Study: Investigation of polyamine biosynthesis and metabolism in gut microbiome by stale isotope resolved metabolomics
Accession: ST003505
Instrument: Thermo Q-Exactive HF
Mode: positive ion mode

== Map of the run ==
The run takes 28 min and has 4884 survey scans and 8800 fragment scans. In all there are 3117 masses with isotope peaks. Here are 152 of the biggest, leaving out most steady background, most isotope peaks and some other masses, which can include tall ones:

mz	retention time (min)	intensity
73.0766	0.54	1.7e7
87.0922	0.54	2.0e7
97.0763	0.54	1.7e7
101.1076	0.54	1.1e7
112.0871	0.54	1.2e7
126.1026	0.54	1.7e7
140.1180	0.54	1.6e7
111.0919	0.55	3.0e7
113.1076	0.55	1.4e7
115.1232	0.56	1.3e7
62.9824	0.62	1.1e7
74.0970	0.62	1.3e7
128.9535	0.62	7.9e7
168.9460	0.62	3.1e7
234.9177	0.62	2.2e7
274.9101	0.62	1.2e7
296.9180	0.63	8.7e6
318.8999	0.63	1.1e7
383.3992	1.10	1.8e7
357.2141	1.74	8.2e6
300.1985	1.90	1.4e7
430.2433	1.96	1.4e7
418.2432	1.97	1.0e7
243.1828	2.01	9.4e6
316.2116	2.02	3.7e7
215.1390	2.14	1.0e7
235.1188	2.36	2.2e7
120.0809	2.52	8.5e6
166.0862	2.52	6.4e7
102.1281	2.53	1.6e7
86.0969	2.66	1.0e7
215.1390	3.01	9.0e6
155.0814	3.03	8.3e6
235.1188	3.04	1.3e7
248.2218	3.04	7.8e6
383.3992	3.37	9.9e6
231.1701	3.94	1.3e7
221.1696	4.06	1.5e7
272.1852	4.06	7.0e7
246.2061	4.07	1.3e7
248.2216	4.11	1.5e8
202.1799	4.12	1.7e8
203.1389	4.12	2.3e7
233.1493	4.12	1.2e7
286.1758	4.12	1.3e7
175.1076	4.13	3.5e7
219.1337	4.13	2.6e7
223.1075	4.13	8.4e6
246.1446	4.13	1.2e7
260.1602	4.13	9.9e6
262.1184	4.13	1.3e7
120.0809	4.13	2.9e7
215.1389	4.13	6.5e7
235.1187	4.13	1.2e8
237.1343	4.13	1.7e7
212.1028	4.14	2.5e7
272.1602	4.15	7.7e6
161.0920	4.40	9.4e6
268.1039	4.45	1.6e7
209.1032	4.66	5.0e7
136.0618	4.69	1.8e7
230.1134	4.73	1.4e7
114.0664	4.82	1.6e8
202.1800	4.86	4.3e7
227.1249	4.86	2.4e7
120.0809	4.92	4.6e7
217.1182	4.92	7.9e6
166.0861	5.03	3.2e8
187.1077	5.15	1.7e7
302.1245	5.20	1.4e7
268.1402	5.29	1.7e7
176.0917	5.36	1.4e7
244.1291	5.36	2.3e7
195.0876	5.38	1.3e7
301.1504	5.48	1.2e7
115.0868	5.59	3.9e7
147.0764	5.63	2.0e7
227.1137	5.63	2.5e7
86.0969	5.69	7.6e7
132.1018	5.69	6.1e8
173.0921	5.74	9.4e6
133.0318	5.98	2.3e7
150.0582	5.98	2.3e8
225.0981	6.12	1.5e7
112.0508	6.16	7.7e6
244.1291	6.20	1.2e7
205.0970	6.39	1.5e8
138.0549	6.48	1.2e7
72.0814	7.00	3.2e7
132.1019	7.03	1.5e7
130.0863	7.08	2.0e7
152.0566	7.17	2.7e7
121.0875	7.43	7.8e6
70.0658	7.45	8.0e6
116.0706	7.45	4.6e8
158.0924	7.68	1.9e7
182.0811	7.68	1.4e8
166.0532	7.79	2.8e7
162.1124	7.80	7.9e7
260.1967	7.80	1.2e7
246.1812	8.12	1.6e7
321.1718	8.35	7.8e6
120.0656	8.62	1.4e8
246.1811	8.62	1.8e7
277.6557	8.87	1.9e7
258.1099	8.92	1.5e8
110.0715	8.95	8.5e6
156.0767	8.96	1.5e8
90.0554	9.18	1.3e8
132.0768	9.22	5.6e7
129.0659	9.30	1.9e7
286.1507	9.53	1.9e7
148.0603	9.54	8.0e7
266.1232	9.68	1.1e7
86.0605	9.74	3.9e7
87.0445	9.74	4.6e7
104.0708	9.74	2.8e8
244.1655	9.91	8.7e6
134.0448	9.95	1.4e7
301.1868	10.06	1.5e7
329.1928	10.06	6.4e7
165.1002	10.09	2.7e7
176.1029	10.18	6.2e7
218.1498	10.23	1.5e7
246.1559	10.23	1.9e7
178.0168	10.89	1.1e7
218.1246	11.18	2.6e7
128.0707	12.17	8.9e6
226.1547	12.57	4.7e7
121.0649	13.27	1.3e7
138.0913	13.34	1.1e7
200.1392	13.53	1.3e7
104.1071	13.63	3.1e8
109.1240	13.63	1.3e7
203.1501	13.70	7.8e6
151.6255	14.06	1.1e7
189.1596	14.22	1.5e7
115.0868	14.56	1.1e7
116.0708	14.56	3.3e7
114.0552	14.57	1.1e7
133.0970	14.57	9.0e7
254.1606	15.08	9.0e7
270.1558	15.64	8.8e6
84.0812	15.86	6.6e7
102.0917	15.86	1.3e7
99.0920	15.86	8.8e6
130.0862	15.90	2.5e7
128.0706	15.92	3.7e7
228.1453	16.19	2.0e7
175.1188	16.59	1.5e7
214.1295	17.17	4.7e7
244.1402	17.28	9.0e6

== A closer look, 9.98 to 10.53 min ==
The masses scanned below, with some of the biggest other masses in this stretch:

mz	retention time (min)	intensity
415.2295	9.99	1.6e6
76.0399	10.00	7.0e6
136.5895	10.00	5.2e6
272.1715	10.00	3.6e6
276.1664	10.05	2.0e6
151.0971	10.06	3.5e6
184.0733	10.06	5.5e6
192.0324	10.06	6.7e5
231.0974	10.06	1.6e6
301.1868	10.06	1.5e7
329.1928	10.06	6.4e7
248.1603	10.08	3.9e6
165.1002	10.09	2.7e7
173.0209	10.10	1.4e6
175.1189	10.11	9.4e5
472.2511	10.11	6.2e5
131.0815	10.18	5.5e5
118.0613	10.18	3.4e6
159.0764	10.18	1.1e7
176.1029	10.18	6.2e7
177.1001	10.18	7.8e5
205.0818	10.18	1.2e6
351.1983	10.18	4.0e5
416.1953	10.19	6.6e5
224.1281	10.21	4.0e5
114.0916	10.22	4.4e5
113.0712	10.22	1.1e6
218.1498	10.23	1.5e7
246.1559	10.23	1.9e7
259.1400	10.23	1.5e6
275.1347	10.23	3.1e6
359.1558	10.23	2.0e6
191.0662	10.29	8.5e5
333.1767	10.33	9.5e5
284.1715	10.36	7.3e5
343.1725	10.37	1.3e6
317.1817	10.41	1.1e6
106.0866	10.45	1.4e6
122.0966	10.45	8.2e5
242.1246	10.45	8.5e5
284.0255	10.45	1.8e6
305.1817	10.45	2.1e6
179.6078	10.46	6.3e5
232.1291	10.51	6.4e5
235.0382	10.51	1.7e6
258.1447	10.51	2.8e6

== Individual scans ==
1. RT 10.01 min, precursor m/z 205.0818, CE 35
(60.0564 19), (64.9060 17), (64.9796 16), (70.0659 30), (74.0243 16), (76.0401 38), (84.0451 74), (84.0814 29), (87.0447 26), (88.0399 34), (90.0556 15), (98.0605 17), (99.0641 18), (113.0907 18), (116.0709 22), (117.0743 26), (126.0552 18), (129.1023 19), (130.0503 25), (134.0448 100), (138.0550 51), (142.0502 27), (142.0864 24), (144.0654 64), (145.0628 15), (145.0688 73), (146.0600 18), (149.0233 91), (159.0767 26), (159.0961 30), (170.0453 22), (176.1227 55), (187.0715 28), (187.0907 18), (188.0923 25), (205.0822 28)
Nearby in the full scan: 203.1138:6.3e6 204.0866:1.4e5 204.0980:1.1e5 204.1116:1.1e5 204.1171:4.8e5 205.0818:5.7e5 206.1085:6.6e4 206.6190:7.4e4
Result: Ion C7H13N2O5+, likely [M+H]+ of C7H12N2O5; structure open. Confidence 0.97.
Annotated peaks:
  205.0822 precursor
  187.0715 C7H11N2O4+
  170.0453 C7H8NO4+
  159.0767 C6H11N2O3+
  144.0654 C6H10NO3+
  142.0502 C6H8NO3+
  134.0448 C4H8NO4+
  130.0503 C5H8NO3+
  126.0552 C6H8NO2+
  116.0709 C5H10NO2+
  98.0605 C5H8NO+
  90.0556 C3H8NO2+
  88.0399 C3H6NO2+
  87.0447 C4H7O2+
  84.0814 C5H10N+
  84.0451 C4H6NO+
  76.0401 C2H6NO2+
  74.0243 C2H4NO2+
  70.0659 C4H8N+

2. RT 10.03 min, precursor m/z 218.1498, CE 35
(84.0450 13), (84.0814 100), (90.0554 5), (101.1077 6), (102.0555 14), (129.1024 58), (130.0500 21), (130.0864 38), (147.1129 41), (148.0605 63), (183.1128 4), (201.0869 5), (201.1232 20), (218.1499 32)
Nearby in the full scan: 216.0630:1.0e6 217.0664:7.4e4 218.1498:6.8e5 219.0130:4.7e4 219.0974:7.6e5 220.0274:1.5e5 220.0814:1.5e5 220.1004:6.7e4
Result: Ion formula C9H20N3O3+; adduct and structure open. Confidence 1.00. Likely class: Carboxylic acids and derivatives.
Annotated peaks:
  218.1499 precursor
  201.1232 C9H17N2O3+
  183.1128 C9H15N2O2+
  147.1129 C6H15N2O2+
  130.0864 C6H12NO2+
  130.0500 C5H8NO3+
  129.1024 C6H13N2O+
  102.0555 C4H8NO2+
  101.1077 C5H13N2+
  90.0554 C3H8NO2+
  84.0814 C5H10N+
  84.0450 C4H6NO+

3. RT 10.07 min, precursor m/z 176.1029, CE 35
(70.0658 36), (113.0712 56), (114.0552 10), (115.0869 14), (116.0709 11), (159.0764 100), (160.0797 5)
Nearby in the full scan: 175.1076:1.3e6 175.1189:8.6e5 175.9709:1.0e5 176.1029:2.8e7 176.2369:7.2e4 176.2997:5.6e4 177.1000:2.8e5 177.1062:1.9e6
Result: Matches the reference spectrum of Citrulline. Formula C6H13N3O3, ion [M+H]+, structure NC(=O)NCCCC(N)C(=O)O. Class: Organic acids and derivatives / Carboxylic acids and derivatives.
Annotated peaks:
  159.0764 C6H11N2O3+
  116.0709 C5H10NO2+
  115.0869 C5H11N2O+
  114.0552 C5H8NO2+
  113.0712 C5H9N2O+
  70.0658 C4H8N+

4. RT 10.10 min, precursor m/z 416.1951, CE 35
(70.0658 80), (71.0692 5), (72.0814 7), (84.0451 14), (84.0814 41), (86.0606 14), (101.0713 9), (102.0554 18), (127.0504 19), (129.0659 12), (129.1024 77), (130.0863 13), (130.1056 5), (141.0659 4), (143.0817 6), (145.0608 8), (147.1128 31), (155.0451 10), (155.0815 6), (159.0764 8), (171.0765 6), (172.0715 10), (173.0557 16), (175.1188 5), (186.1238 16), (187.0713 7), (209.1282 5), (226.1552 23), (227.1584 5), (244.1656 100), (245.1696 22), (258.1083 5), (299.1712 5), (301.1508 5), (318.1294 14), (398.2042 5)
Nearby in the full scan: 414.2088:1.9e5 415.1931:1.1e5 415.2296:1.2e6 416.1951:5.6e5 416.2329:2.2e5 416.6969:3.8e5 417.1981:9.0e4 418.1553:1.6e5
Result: By mass alone: 173.0557 C6H9N2O4+, 171.0765 C7H11N2O3+, 159.0764 C6H11N2O3+, 155.0815 C7H11N2O2+, 155.0451 C6H7N2O3+, 147.1128 C6H15N2O2+, 145.0608 C5H9N2O3+, 143.0817 C6H11N2O2+, 130.0863 C6H12NO2+, 129.1024 C6H13N2O+, 129.0659 C5H9N2O2+, 127.0504 C5H7N2O2+, 102.0554 C4H8NO2+, 101.0713 C4H9N2O+, 86.0606 C4H8NO+, 84.0814 C5H10N+, 84.0451 C4H6NO+, 72.0814 C4H10N+, 70.0658 C4H8N+. Commonly read as 84.0814 (lysine or pipecolate immonium), 70.0658 (proline immonium), though other structures fit. The spectrum may be mixed.

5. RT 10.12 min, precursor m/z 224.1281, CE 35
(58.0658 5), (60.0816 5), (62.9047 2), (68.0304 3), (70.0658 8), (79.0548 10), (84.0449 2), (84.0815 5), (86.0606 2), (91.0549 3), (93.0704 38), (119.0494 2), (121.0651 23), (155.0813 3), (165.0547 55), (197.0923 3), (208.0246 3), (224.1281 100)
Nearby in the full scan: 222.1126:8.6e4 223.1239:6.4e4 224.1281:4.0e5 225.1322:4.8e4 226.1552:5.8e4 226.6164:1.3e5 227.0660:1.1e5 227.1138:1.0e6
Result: Ion formula C12H18NO3+; adduct and structure open. Confidence 1.00.
Annotated peaks:
  224.1281 precursor
  165.0547 C9H9O3+
  121.0651 C8H9O+
  119.0494 C8H7O+
  93.0704 C7H9+
  91.0549 C7H7+
  86.0606 C4H8NO+
  84.0815 C5H10N+
  84.0449 C4H6NO+
  79.0548 C6H7+
  70.0658 C4H8N+
  60.0816 C3H10N+
  58.0658 C3H8N+
Ranked candidates for C12H18NO3 [M]+:
  0.10 tyrosine betaine, C[N+](C)(C)C(Cc1ccc(O)cc1)C(=O)O
  0.05 C[N+](C)(C)CC(OC(=O)O)c1ccccc1 (in silico)
  0.85 none of these

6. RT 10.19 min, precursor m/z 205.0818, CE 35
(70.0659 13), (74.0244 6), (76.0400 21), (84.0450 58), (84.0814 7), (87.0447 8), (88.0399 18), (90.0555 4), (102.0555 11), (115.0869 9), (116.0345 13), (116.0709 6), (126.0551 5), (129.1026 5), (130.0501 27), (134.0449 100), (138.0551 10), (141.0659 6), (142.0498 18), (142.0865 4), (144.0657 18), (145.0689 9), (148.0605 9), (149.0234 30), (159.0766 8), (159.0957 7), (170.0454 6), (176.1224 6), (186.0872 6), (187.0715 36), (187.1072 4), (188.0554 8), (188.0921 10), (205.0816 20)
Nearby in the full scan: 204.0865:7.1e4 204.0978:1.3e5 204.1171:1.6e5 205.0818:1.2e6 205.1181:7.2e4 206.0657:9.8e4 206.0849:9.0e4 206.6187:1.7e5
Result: [M+H]+ of C7H12N2O5; a weak lead is glycyl-glutamate, NCC(=O)NC(CCC(=O)O)C(=O)O or something close to it. Confidence 0.57. Likely class: Carboxylic acids and derivatives.
Annotated peaks:
  205.0816 precursor
  188.0554 C7H10NO5+
  187.0715 C7H11N2O4+
  170.0454 C7H8NO4+
  159.0766 C6H11N2O3+
  148.0605 C5H10NO4+
  144.0657 C6H10NO3+
  142.0498 C6H8NO3+
  141.0659 C6H9N2O2+
  134.0449 C4H8NO4+
  130.0501 C5H8NO3+
  126.0551 C6H8NO2+
  116.0709 C5H10NO2+
  116.0345 C4H6NO3+
  115.0869 C5H11N2O+
  102.0555 C4H8NO2+
  90.0555 C3H8NO2+
  88.0399 C3H6NO2+
  87.0447 C4H7O2+
  84.0814 C5H10N+
  84.0450 C4H6NO+
  76.0400 C2H6NO2+
  74.0244 C2H4NO2+
  70.0659 C4H8N+

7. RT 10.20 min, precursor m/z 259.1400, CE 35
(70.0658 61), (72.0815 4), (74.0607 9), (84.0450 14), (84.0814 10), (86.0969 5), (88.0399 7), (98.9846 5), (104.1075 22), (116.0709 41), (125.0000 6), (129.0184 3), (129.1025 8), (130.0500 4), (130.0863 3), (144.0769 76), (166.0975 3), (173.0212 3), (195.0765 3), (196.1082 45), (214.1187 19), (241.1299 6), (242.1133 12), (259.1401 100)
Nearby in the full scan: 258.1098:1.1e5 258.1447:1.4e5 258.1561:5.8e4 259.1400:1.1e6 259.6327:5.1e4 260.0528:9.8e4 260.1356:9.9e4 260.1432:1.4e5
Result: Ion C10H19N4O4+, likely [M+H]+ of C10H18N4O4; structure open. Confidence 0.98. Likely class: Carboxylic acids and derivatives.
Annotated peaks:
  259.1401 precursor
  242.1133 C10H16N3O4+
  241.1299 C10H17N4O3+
  214.1187 C9H16N3O3+
  196.1082 C9H14N3O2+
  195.0765 C9H11N2O3+
  166.0975 C8H12N3O+
  144.0769 C5H10N3O2+
  130.0863 C6H12NO2+
  130.0500 C5H8NO3+
  129.1025 C6H13N2O+
  129.0184 C5H5O4+
  116.0709 C5H10NO2+
  104.1075 C5H14NO+
  88.0399 C3H6NO2+
  86.0969 C5H12N+
  84.0814 C5H10N+
  84.0450 C4H6NO+
  74.0607 C3H8NO+
  72.0815 C4H10N+
  70.0658 C4H8N+

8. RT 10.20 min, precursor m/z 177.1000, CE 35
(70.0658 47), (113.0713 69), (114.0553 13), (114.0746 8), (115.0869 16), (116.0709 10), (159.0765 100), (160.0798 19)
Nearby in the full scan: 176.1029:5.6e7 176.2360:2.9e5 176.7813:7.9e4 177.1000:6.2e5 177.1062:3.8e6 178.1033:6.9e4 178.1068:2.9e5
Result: By mass alone: 116.0709 C5H10NO2+, 115.0869 C5H11N2O+, 113.0713 C5H9N2O+, 70.0658 C4H8N+. Commonly read as 70.0658 (proline immonium), though other structures fit. The spectrum may be mixed.

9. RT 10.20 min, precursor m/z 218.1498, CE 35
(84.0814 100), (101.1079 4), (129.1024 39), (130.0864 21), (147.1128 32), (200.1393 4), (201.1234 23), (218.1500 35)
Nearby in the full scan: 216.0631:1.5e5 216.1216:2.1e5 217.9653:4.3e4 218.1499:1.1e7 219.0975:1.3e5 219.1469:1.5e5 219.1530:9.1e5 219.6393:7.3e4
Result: Ion formula C9H20N3O3+; adduct and structure open. Confidence 1.00. Likely class: Carboxylic acids and derivatives.
Annotated peaks:
  218.1500 precursor
  201.1234 C9H17N2O3+
  200.1393 C9H18N3O2+
  147.1128 C6H15N2O2+
  130.0864 C6H12NO2+
  129.1024 C6H13N2O+
  101.1079 C5H13N2+
  84.0814 C5H10N+

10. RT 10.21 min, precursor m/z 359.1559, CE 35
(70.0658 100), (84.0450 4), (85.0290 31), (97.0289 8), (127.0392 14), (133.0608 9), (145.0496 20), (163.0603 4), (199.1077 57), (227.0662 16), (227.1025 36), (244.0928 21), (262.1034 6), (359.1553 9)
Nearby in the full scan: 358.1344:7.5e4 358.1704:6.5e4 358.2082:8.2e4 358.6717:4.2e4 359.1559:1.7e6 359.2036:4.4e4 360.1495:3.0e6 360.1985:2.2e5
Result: [M+H]+ of C14H22N4O7; probably Pro-Glu-Asn, NC(=O)CC(NC(=O)C(CCC(=O)O)NC(=O)C1CCCN1)C(=O)O or a near isomer. Confidence 0.72. Likely class: Peptidomimetics.
Annotated peaks:
  359.1553 precursor
  262.1034 C9H16N3O6+
  244.0928 C9H14N3O5+
  227.1025 C10H15N2O4+
  227.0662 C9H11N2O5+
  199.1077 C9H15N2O3+
  163.0603 C6H11O5+
  145.0496 C6H9O4+
  133.0608 C4H9N2O3+
  127.0392 C6H7O3+
  97.0289 C5H5O2+
  85.0290 C4H5O2+
  84.0450 C4H6NO+
  70.0658 C4H8N+

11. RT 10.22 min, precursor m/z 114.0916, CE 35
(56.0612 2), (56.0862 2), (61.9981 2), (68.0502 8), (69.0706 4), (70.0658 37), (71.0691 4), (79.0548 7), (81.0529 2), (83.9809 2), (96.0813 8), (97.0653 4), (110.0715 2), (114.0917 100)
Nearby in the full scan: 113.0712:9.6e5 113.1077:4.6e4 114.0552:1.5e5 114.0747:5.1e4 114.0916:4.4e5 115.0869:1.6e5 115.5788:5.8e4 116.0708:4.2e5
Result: Ion formula C6H12NO+; adduct and structure open. Confidence 1.00.
Annotated peaks:
  114.0917 precursor
  97.0653 C6H9O+
  96.0813 C6H10N+
  79.0548 C6H7+
  70.0658 C4H8N+
  69.0706 C5H9+
  68.0502 C4H6N+
Ranked candidates for C6H13NO2 [M+H-H2O]+:
  0.24 Aminocaproic acid, NCCCCCC(=O)O
  0.09 5-amino-6-methyloxan-2-ol, CC1OC(O)CCC1N
  0.07 4-amino-5-hydroxyhexanal, CC(O)C(N)CCC=O
  0.04 3-iminohexane-2,5-diol, CC(O)CC(=N)C(C)O
  0.03 4-amino-3-methylpentanoic acid, CC(N)C(C)CC(=O)O
  0.53 none of these

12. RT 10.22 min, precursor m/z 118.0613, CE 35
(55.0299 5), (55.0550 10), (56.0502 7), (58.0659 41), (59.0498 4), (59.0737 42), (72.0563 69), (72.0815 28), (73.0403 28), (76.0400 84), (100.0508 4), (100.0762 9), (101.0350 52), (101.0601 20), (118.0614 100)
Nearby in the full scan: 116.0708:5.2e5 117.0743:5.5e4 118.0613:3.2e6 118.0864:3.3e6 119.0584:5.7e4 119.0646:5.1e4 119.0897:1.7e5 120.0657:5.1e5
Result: Ion C3H8N3O2+, likely [M+H]+ of C3H7N3O2; structure open. Confidence 0.98. Likely class: Carboxylic acids and derivatives.
Annotated peaks:
  118.0614 precursor
  101.0350 C3H5N2O2+
  100.0508 C3H6N3O+
  76.0400 C2H6NO2+
  73.0403 C2H5N2O+
  55.0299 C2H3N2+

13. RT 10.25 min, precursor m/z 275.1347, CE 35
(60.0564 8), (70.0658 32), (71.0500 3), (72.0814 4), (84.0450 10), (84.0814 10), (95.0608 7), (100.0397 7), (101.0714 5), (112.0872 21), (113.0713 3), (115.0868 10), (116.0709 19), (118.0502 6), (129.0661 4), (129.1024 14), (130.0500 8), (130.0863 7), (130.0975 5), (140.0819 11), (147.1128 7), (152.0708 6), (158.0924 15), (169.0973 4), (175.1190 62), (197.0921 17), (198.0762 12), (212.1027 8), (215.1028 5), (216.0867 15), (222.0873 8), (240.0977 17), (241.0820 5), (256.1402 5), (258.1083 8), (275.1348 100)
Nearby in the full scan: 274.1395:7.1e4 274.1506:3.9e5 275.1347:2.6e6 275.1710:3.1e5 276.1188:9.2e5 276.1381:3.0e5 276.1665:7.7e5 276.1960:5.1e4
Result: Tentative: 5-carbamimidamido-2-(3-carboxypropanoylamino)pentanoic acid (C10H18N4O5, [M+H]+), N=C(N)NCCCC(NC(=O)CCC(=O)O)C(=O)O, or a close isomer. Belongs to Organic acids and derivatives / Carboxylic acids and derivatives.
Annotated peaks:
  275.1348 precursor
  258.1083 C10H16N3O5+
  240.0977 C10H14N3O4+
  222.0873 C10H12N3O3+
  216.0867 C9H14NO5+
  215.1028 C9H15N2O4+
  212.1027 C9H14N3O3+
  198.0762 C9H12NO4+
  197.0921 C9H13N2O3+
  175.1190 C6H15N4O2+
  158.0924 C6H12N3O2+
  140.0819 C6H10N3O+
  116.0709 C5H10NO2+
  112.0872 C5H10N3+
  95.0608 C5H7N2+
  70.0658 C4H8N+

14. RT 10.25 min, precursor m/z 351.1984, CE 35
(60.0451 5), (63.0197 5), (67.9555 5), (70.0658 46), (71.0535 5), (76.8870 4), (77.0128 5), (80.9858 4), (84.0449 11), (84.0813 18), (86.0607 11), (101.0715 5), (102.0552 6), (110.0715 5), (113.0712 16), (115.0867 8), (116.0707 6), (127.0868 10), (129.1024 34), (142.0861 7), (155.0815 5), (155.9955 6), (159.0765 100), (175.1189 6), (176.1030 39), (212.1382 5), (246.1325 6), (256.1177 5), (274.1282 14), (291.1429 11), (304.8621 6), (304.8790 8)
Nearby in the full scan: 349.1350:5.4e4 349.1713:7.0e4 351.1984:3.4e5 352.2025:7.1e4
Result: Elutes with scan 3, and together they fit one molecule, C6H13N3O3, as [M+H]+ there and [2M+H]+ here. That would make the ion C12H27N6O6+.
Annotated peaks:
  274.1282 C10H18N4O5+•
  176.1030 C6H14N3O3+
  175.1189 C6H15N4O2+
  159.0765 C6H11N2O3+
  155.0815 C7H11N2O2+
  142.0861 C7H12NO2+
  129.1024 C6H13N2O+
  127.0868 C6H11N2O+
  116.0707 C5H10NO2+
  115.0867 C5H11N2O+
  113.0712 C5H9N2O+
  110.0715 C5H8N3+
  102.0552 C4H8NO2+
  101.0715 C4H9N2O+
  86.0607 C4H8NO+
  84.0813 C5H10N+
  84.0449 C4H6NO+
  77.0128 C4HN2+
  70.0658 C4H8N+
  60.0451 C2H6NO+

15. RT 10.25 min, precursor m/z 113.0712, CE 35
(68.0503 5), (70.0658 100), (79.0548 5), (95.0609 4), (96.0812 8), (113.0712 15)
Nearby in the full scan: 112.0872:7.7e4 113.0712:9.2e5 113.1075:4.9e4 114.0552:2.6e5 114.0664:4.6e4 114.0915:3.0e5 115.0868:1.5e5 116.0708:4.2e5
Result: Comes out with scan 3, which has this ion among its fragments, so it may be a piece formed before the scan. Without that clue: Ion formula C5H9N2O+; adduct and structure open. Possibly formed in the source. Confidence 1.00.
Annotated peaks:
  113.0712 precursor
  95.0609 C5H7N2+
  70.0658 C4H8N+
  68.0503 C4H6N+

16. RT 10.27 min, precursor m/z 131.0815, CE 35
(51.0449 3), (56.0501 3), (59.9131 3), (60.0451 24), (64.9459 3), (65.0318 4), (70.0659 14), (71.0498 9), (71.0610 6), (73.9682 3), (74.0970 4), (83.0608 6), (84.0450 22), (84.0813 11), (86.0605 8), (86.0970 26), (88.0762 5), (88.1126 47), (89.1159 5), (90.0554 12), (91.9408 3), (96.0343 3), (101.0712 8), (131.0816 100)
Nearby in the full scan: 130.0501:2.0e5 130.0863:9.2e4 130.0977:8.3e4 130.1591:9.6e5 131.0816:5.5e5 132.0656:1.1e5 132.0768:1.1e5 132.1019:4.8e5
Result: Ion formula C5H11N2O2+; adduct and structure open. Confidence 0.94.
Annotated peaks:
  131.0816 precursor
  101.0712 C4H9N2O+
  90.0554 C3H8NO2+
  88.0762 C4H10NO+
  86.0605 C4H8NO+
  84.0450 C4H6NO+
  83.0608 C4H7N2+
  71.0610 C3H7N2+
  71.0498 C4H7O+
  70.0659 C4H8N+
  60.0451 C2H6NO+
  56.0501 C3H6N+

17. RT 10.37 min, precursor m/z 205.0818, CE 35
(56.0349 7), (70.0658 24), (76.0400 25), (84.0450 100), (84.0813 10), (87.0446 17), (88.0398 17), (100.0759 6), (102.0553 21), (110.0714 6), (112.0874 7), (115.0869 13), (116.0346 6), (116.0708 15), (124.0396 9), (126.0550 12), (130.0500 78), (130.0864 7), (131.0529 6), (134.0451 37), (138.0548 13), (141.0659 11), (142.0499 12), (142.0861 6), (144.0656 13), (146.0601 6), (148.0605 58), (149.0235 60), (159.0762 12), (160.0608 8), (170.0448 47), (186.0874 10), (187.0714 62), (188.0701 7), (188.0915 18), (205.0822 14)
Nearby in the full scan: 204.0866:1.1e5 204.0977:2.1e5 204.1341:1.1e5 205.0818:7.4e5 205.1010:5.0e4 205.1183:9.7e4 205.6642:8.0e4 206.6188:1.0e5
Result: [M+H]+ of C7H12N2O5; a weak lead is glycyl-glutamate, NCC(=O)NC(CCC(=O)O)C(=O)O or something close to it. Confidence 0.59. Likely class: Carboxylic acids and derivatives.
Annotated peaks:
  205.0822 precursor
  187.0714 C7H11N2O4+
  170.0448 C7H8NO4+
  160.0608 C6H10NO4+
  159.0762 C6H11N2O3+
  148.0605 C5H10NO4+
  144.0656 C6H10NO3+
  142.0499 C6H8NO3+
  141.0659 C6H9N2O2+
  134.0451 C4H8NO4+
  130.0864 C6H12NO2+
  130.0500 C5H8NO3+
  126.0550 C6H8NO2+
  124.0396 C6H6NO2+
  116.0708 C5H10NO2+
  116.0346 C4H6NO3+
  115.0869 C5H11N2O+
  102.0553 C4H8NO2+
  100.0759 C5H10NO+
  88.0398 C3H6NO2+
  87.0446 C4H7O2+
  84.0813 C5H10N+
  84.0450 C4H6NO+
  76.0400 C2H6NO2+
  70.0658 C4H8N+

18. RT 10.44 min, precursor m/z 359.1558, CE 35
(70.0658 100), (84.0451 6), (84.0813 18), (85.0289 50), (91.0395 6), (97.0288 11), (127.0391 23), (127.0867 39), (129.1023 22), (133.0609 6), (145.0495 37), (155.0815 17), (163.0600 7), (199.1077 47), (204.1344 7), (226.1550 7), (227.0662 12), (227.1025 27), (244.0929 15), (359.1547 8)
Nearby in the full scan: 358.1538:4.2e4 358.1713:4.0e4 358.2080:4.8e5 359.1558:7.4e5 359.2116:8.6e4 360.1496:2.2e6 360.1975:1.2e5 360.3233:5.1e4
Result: [M+H]+ of C14H22N4O7; probably Pro-Glu-Asn, NC(=O)CC(NC(=O)C(CCC(=O)O)NC(=O)C1CCCN1)C(=O)O or a near isomer. Confidence 0.71. Likely class: Peptidomimetics.
Annotated peaks:
  359.1547 precursor
  244.0929 C9H14N3O5+
  227.1025 C10H15N2O4+
  227.0662 C9H11N2O5+
  226.1550 C11H20N3O2+
  204.1344 C8H18N3O3+
  199.1077 C9H15N2O3+
  163.0600 C6H11O5+
  155.0815 C7H11N2O2+
  145.0495 C6H9O4+
  133.0609 C4H9N2O3+
  129.1023 C6H13N2O+
  127.0867 C6H11N2O+
  127.0391 C6H7O3+
  97.0288 C5H5O2+
  91.0395 C3H7O3+
  85.0289 C4H5O2+
  84.0813 C5H10N+
  84.0451 C4H6NO+
  70.0658 C4H8N+

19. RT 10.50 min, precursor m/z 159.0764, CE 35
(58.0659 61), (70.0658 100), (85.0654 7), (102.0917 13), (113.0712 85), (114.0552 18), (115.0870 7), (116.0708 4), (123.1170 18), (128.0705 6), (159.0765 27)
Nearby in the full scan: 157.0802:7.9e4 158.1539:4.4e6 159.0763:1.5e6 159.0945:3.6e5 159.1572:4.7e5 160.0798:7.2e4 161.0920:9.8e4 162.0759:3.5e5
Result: This mass peaks at the same time as that of scan 3, and together they fit one molecule, C6H13N3O3, as [M+H]+ there and [M+H-NH3]+ here. The ion is then C6H11N2O3+.
Annotated peaks:
  159.0765 precursor
  116.0708 C5H10NO2+
  115.0870 C5H11N2O+
  114.0552 C5H8NO2+
  113.0712 C5H9N2O+
  85.0654 C5H9O+
  70.0658 C4H8N+
  58.0659 C3H8N+

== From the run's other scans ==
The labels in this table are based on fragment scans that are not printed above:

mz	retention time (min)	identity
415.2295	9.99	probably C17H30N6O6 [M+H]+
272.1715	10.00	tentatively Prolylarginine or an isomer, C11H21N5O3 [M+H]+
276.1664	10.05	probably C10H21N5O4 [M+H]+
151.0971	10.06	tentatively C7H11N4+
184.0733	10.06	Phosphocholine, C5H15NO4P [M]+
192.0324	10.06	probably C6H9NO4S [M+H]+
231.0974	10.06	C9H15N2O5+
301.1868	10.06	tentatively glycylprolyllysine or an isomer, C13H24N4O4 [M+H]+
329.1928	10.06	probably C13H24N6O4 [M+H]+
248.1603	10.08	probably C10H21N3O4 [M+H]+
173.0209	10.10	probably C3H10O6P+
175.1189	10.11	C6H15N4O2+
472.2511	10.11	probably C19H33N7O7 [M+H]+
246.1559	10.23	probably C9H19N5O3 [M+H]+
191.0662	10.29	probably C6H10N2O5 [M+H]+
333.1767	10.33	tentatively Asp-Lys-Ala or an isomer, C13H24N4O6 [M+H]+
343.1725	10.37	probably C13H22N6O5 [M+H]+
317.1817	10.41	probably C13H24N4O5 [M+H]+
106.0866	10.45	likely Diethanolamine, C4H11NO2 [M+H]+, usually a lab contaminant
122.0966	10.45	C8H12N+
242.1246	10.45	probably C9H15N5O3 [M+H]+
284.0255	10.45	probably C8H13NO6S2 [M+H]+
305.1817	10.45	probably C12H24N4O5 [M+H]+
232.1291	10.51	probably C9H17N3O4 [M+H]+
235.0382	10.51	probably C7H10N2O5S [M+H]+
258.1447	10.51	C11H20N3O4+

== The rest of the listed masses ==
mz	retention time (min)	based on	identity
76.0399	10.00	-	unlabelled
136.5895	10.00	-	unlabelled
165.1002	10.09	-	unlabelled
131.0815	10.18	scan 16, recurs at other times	C5H11N2O2+ (perhaps background, or a peak's tail)
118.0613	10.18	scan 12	probably C3H7N3O2 [M+H]+
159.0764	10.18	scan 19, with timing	probably [M+H-NH3]+ of the molecule that gives 176.1029 (putatively Citrulline)
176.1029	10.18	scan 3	putatively Citrulline, C6H13N3O3 [M+H]+
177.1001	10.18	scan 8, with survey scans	probably an isotope peak of 176.1029
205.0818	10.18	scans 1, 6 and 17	tentatively glycyl-glutamate or an isomer, C7H12N2O5 [M+H]+
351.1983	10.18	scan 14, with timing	probably [2M+H]+ of the molecule that gives 176.1029 (putatively Citrulline)
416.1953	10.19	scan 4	unlabelled
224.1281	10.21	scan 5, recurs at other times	C12H18NO3+ (perhaps background, or a peak's tail)
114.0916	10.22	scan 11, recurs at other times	C6H12NO+ (perhaps background, or a peak's tail)
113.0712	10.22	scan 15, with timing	C5H9N2O+, probably an in-source fragment of the molecule that gives 176.1029 (putatively Citrulline)
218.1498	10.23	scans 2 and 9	C9H20N3O3+
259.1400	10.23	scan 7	probably C10H18N4O4 [M+H]+
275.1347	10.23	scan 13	tentatively 5-carbamimidamido-2-(3-carboxypropanoylamino)pentanoic acid or an isomer, C10H18N4O5 [M+H]+
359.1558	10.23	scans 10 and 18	likely Pro-Glu-Asn or an isomer, C14H22N4O7 [M+H]+
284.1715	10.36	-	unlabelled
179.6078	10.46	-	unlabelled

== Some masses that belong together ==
- At 10.18 min, 4 masses probably come from one molecule, putatively Citrulline (C6H13N3O3): 176.1029 [M+H]+, 351.1983 [2M+H]+, 159.0764 [M+H-NH3]+ and 113.0712 fragment.